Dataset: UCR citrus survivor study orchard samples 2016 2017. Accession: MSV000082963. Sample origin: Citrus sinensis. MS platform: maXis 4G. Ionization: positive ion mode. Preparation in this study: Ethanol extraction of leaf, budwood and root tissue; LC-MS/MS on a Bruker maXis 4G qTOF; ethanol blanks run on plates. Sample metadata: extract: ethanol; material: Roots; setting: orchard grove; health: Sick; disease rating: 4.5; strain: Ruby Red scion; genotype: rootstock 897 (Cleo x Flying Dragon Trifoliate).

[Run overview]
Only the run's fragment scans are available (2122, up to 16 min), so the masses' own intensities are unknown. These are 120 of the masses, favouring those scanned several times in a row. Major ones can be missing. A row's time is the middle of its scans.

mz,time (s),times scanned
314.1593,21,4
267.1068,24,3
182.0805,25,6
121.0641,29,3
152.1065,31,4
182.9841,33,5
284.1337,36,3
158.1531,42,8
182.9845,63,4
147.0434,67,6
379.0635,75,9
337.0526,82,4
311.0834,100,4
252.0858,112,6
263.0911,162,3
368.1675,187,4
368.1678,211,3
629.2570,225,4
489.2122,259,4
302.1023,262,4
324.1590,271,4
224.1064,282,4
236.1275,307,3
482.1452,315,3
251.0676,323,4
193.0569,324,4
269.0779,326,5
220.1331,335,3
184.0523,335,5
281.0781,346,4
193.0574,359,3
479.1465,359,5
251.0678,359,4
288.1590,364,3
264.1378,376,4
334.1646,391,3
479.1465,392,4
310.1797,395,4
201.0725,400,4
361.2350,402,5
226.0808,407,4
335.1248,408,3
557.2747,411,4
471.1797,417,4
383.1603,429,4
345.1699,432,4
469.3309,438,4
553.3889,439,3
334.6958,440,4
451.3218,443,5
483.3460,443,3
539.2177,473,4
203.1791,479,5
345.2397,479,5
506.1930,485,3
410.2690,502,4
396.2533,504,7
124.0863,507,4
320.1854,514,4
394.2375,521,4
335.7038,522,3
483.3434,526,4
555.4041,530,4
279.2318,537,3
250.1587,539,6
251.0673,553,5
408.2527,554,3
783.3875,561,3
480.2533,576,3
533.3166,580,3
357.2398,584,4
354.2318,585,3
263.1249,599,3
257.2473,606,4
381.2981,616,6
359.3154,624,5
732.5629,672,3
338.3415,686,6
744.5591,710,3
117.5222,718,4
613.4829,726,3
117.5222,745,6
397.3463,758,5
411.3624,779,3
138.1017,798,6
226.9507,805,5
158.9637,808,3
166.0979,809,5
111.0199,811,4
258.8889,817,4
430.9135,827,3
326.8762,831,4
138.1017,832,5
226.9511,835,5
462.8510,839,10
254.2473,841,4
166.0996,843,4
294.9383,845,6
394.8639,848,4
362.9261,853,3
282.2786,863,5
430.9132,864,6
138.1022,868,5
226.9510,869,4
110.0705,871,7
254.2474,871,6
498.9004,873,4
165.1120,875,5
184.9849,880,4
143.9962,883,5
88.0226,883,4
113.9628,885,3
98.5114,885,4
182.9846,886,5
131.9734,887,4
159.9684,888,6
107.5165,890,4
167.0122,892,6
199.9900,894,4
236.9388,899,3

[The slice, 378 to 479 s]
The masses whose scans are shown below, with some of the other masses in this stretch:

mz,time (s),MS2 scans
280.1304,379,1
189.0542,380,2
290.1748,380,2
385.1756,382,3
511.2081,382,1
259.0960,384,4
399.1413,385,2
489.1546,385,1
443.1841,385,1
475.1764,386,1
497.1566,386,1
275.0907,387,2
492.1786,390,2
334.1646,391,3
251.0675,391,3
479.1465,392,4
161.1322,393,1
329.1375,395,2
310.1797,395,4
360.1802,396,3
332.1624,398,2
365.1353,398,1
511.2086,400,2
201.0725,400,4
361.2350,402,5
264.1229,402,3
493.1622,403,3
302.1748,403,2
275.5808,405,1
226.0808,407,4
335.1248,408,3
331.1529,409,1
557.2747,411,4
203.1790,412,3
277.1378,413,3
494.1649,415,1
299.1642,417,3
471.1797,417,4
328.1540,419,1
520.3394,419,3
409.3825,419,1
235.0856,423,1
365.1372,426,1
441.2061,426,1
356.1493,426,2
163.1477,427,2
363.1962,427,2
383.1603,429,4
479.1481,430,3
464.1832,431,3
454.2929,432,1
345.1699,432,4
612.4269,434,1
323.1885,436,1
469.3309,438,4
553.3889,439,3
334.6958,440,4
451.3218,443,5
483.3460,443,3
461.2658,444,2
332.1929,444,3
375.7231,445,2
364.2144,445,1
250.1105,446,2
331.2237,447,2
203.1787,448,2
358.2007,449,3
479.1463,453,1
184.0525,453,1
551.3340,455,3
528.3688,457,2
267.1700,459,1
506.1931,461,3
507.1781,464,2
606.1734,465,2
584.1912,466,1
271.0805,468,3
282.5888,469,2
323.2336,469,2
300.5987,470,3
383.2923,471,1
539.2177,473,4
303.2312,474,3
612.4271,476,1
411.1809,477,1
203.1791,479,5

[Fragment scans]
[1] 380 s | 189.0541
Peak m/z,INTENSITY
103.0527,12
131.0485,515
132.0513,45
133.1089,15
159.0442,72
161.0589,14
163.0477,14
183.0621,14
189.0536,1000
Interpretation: Ion formula C11H9O3+; adduct and structure open.
Structure candidates for C11H10O4 [M+H-H2O]+, most likely first:
- 8-(hydroxymethyl)-7-methoxy-2H-chromen-2-one, COc1ccc2ccc(=O)oc2c1CO 11%
- none of these 89%

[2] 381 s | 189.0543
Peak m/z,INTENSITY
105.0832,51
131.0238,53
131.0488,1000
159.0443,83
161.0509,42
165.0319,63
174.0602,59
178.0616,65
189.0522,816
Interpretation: Ion formula C11H9O3+; adduct and structure open. A better scan would help confirm this.
Structure candidates for C11H10O4 [M+H-H2O]+, most likely first:
- 8-(hydroxymethyl)-7-methoxy-2H-chromen-2-one, COc1ccc2ccc(=O)oc2c1CO 10%
- none of these 90%

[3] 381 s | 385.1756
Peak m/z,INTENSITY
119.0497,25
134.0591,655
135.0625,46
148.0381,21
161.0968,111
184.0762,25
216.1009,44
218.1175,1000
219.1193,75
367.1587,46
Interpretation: Likely formula C21H24N2O5 ([M+H]+, ion C21H25N2O5+).

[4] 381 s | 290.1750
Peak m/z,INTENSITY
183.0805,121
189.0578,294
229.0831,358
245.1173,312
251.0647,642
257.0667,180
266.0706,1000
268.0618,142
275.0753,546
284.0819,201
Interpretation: Best ion formula, uncertain: C17H24NO3+. Some main peaks are unassigned, so the spectrum may be mixed.

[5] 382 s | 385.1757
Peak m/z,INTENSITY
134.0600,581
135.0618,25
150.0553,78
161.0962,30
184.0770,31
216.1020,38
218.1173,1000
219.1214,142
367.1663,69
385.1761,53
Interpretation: Likely formula C21H24N2O5 ([M+H]+, ion C21H25N2O5+).

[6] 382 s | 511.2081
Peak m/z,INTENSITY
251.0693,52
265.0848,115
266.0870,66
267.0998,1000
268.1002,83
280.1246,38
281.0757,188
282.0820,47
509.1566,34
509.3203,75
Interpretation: Ion formula C30H32NaO6+; adduct and structure open.

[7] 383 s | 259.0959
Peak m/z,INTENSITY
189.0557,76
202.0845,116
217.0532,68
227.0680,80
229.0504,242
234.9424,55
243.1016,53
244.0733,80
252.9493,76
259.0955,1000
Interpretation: Ion formula C15H15O4+; adduct and structure open.

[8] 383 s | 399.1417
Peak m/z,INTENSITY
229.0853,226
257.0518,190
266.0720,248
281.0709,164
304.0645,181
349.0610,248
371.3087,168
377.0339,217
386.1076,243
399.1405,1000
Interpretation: Ion formula C20H24NaO7+; adduct and structure open. A better scan would help confirm this. Some main peaks are unassigned, so the spectrum may be mixed.

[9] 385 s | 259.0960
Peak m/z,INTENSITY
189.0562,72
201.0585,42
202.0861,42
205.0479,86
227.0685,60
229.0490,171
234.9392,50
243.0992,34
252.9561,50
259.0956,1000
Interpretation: Ion formula C15H15O4+; adduct and structure open.

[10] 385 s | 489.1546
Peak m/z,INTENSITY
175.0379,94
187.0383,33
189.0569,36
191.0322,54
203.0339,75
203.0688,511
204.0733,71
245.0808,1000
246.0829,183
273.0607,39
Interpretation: Ion formula C28H25O8+; adduct and structure open. Class: Coumarins and derivatives.

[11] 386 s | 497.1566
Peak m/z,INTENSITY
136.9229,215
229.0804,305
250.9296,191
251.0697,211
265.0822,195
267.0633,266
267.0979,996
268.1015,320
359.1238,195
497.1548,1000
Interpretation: Best ion formula, uncertain: C28H26NaO7+. This ion alone may not settle the call.

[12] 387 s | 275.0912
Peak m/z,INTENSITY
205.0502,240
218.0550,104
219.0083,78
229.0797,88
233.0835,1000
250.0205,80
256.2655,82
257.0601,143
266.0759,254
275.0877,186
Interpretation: Best ion formula, uncertain: C15H15O5+. Some main peaks are unassigned, so the spectrum may be mixed.

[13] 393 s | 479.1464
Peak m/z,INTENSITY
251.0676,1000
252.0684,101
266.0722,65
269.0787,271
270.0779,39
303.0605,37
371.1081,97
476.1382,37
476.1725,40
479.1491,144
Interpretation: Ion formula C28H24NaO6+; adduct and structure open. Class: Coumarins and derivatives.

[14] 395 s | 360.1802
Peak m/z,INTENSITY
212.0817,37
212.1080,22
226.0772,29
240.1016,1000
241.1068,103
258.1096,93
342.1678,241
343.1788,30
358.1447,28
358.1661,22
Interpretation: Likely formula C20H25NO5 ([M+H]+, ion C20H26NO5+).

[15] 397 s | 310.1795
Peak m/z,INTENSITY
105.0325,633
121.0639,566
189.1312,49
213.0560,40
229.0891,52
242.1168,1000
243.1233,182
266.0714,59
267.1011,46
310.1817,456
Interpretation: Ion formula C20H24NO2+; adduct and structure open. Class: Benzene and substituted derivatives.

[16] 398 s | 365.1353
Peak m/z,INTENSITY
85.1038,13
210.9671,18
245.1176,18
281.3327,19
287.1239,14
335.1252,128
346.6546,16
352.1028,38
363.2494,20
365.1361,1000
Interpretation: Best ion formula, uncertain: C20H22NaO5+. This ion alone may not settle the call.

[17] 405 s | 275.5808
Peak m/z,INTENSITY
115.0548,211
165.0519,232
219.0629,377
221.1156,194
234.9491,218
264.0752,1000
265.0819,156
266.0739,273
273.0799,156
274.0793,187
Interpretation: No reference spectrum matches. Formula: undetermined.

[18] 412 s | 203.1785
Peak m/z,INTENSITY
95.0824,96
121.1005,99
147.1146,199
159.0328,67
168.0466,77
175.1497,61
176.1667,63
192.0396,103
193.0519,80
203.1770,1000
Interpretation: Best ion formula, uncertain: C15H23+.

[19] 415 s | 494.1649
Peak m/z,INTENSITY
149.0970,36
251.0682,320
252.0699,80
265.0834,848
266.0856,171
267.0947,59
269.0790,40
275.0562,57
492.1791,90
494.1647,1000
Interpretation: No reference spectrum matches. Tentative formulas, best first: C23H28NO11+ 0.39.

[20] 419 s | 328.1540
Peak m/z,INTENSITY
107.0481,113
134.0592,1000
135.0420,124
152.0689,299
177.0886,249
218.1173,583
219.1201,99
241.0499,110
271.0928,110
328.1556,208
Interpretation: Likely formula C19H21NO4 ([M+H]+, ion C19H22NO4+).

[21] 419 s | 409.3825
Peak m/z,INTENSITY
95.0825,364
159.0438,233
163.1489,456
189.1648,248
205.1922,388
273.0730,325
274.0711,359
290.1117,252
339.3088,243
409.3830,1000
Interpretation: Ion formula C30H49+; adduct and structure open. A better scan would help confirm this. Some main peaks are unassigned, so the spectrum may be mixed.

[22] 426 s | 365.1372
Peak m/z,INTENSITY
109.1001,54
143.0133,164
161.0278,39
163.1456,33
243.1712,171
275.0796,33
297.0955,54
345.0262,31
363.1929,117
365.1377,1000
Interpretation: Ion formula C20H22NaO5+; adduct and structure open. This ion alone may not settle the call.

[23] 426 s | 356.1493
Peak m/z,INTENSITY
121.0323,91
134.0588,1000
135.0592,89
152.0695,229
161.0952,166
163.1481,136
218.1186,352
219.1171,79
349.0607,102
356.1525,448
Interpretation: Likely formula C20H21NO5 ([M+H]+, ion C20H22NO5+).

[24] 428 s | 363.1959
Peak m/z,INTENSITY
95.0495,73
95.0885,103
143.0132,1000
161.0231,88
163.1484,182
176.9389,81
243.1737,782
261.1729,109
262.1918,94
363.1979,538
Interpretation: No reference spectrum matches. Formula: undetermined. Fragments with one fitting formula: 163.1484 C12H19+.

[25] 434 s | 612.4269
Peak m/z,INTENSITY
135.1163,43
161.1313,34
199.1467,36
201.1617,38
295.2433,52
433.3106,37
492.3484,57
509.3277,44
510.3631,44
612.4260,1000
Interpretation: Best ion formula, uncertain: C37H58NO6+. A better scan would help confirm this.

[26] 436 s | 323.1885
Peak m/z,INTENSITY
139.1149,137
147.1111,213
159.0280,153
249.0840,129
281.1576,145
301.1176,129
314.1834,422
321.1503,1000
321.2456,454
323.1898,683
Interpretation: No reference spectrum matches. Formula: undetermined. Fragments with one fitting formula: 147.1111 C6H15N2O2+.

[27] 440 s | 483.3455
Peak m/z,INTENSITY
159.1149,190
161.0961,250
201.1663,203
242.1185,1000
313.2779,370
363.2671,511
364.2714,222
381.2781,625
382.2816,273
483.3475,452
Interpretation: Best ion formula, uncertain: C31H47O4+.

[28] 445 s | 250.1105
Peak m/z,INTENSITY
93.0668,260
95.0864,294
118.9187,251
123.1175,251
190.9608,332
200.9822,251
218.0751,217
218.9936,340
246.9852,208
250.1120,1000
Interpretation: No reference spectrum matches. Formula: undetermined. Fragments with one fitting formula: 123.1175 C9H15+, 95.0864 C7H11+.

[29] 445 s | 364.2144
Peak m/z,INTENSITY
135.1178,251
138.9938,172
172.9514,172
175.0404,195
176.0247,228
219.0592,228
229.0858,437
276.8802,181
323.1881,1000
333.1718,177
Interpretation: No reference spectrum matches. Formula: undetermined. Mass differences fit CH5N to 333.1718.

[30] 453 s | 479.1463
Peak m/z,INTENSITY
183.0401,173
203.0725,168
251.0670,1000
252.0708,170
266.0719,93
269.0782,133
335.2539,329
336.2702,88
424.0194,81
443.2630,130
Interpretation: Ion formula C28H24NaO6+; adduct and structure open. A better scan would help confirm this.

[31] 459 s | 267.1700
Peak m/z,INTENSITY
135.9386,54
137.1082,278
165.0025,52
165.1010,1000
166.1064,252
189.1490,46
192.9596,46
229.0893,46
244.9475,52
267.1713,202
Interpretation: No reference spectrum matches. Tentative formulas, best first: C14H23N2O3+ 0.14.

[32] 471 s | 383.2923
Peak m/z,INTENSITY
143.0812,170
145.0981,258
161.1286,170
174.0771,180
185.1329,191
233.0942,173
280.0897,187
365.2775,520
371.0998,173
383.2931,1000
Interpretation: Best ion formula, uncertain: C26H39O2+. A better scan would help confirm this. Some main peaks are unassigned, so the spectrum may be mixed.

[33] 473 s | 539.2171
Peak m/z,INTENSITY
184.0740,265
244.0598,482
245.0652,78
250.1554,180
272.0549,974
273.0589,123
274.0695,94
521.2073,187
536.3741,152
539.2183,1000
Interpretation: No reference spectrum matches. Tentative formulas, best first: C24H35N4O8S+ 0.14. Mass differences fit H2O to 521.2073.

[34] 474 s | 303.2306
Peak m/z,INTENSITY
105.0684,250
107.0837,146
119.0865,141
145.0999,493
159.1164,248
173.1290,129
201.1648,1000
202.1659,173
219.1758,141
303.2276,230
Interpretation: Ion formula C20H31O2+; adduct and structure open.

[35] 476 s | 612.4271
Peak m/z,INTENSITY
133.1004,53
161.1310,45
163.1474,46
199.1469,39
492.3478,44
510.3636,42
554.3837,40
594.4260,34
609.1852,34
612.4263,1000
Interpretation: Best ion formula, uncertain: C37H58NO6+. A better scan would help confirm this.

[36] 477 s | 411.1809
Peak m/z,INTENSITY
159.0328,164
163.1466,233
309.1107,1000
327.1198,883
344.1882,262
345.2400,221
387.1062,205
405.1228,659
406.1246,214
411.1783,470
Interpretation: Best ion formula, uncertain: C24H27O6+. Some main peaks are unassigned, so the spectrum may be mixed.

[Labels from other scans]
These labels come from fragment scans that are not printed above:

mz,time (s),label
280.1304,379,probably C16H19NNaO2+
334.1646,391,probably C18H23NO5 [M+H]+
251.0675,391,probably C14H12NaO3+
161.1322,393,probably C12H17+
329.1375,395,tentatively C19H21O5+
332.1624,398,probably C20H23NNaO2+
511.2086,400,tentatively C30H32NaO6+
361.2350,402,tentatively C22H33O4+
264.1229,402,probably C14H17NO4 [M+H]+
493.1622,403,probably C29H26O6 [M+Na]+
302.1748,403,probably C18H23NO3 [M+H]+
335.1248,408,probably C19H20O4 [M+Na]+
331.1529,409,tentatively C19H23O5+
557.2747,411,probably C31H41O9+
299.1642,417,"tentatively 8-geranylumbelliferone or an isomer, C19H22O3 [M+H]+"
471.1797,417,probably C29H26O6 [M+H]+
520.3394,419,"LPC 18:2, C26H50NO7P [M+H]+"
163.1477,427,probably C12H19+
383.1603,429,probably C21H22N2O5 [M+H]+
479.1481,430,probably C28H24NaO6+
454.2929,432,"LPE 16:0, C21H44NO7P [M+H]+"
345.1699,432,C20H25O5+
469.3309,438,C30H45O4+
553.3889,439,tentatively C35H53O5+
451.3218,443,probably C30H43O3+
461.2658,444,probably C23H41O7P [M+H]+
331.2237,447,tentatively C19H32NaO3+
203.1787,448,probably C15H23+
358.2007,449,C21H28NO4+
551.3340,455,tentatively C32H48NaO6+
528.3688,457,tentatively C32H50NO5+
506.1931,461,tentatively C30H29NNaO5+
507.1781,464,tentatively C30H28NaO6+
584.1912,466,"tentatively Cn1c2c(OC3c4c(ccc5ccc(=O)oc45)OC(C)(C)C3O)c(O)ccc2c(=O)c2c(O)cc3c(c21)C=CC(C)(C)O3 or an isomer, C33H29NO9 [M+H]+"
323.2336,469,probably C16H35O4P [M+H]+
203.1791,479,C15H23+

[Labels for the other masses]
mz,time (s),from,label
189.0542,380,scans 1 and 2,C11H9O3+
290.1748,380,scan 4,tentatively C17H24NO3+ (the spectrum may be mixed)
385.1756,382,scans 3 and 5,probably C21H24N2O5 [M+H]+
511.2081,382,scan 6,C30H32NaO6+
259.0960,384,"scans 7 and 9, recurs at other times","probably C15H15O4+ (perhaps background, or a peak's tail)"
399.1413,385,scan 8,probably C20H24NaO7+ (the spectrum may be mixed)
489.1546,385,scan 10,C28H25O8+
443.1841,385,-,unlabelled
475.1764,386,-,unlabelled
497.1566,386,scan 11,tentatively C28H26NaO7+
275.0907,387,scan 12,tentatively C15H15O5+ (the spectrum may be mixed)
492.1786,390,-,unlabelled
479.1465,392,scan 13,C28H24NaO6+
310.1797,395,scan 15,C20H24NO2+
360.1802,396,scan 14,probably C20H25NO5 [M+H]+
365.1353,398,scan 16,tentatively C20H22NaO5+
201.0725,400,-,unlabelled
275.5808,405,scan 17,unlabelled
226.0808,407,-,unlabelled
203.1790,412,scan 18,tentatively C15H23+
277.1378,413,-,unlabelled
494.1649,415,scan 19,unlabelled
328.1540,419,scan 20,probably C19H21NO4 [M+H]+
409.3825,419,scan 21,probably C30H49+ (the spectrum may be mixed)
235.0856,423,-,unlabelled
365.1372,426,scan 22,probably C20H22NaO5+
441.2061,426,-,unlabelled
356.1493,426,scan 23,probably C20H21NO5 [M+H]+
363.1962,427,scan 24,unlabelled
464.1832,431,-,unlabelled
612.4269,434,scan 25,tentatively C37H58NO6+
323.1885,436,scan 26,unlabelled
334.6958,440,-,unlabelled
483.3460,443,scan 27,tentatively C31H47O4+
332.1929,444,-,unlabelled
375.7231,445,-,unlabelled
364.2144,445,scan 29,unlabelled
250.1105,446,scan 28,unlabelled
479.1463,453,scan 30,probably C28H24NaO6+
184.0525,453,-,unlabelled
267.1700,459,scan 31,unlabelled
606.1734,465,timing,probably [M+Na]+ of the molecule that gives 584.1912 (C33H29NO9)
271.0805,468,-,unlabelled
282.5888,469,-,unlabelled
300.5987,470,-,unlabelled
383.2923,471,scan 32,tentatively C26H39O2+ (the spectrum may be mixed)
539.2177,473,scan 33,unlabelled
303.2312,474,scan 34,probably C20H31O2+
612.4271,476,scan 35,tentatively C37H58NO6+
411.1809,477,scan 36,tentatively C24H27O6+ (the spectrum may be mixed)

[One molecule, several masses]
- At 466 s, 2 masses probably come from one molecule, tentatively Cn1c2c(OC3c4c(ccc5ccc(=O)oc45)OC(C)(C)C3O)c(O)ccc2c(=O)c2c(O)cc3c(c21)C=CC(C)(C)O3 or an isomer (C33H29NO9): 584.1912 [M+H]+ and 606.1734 [M+Na]+.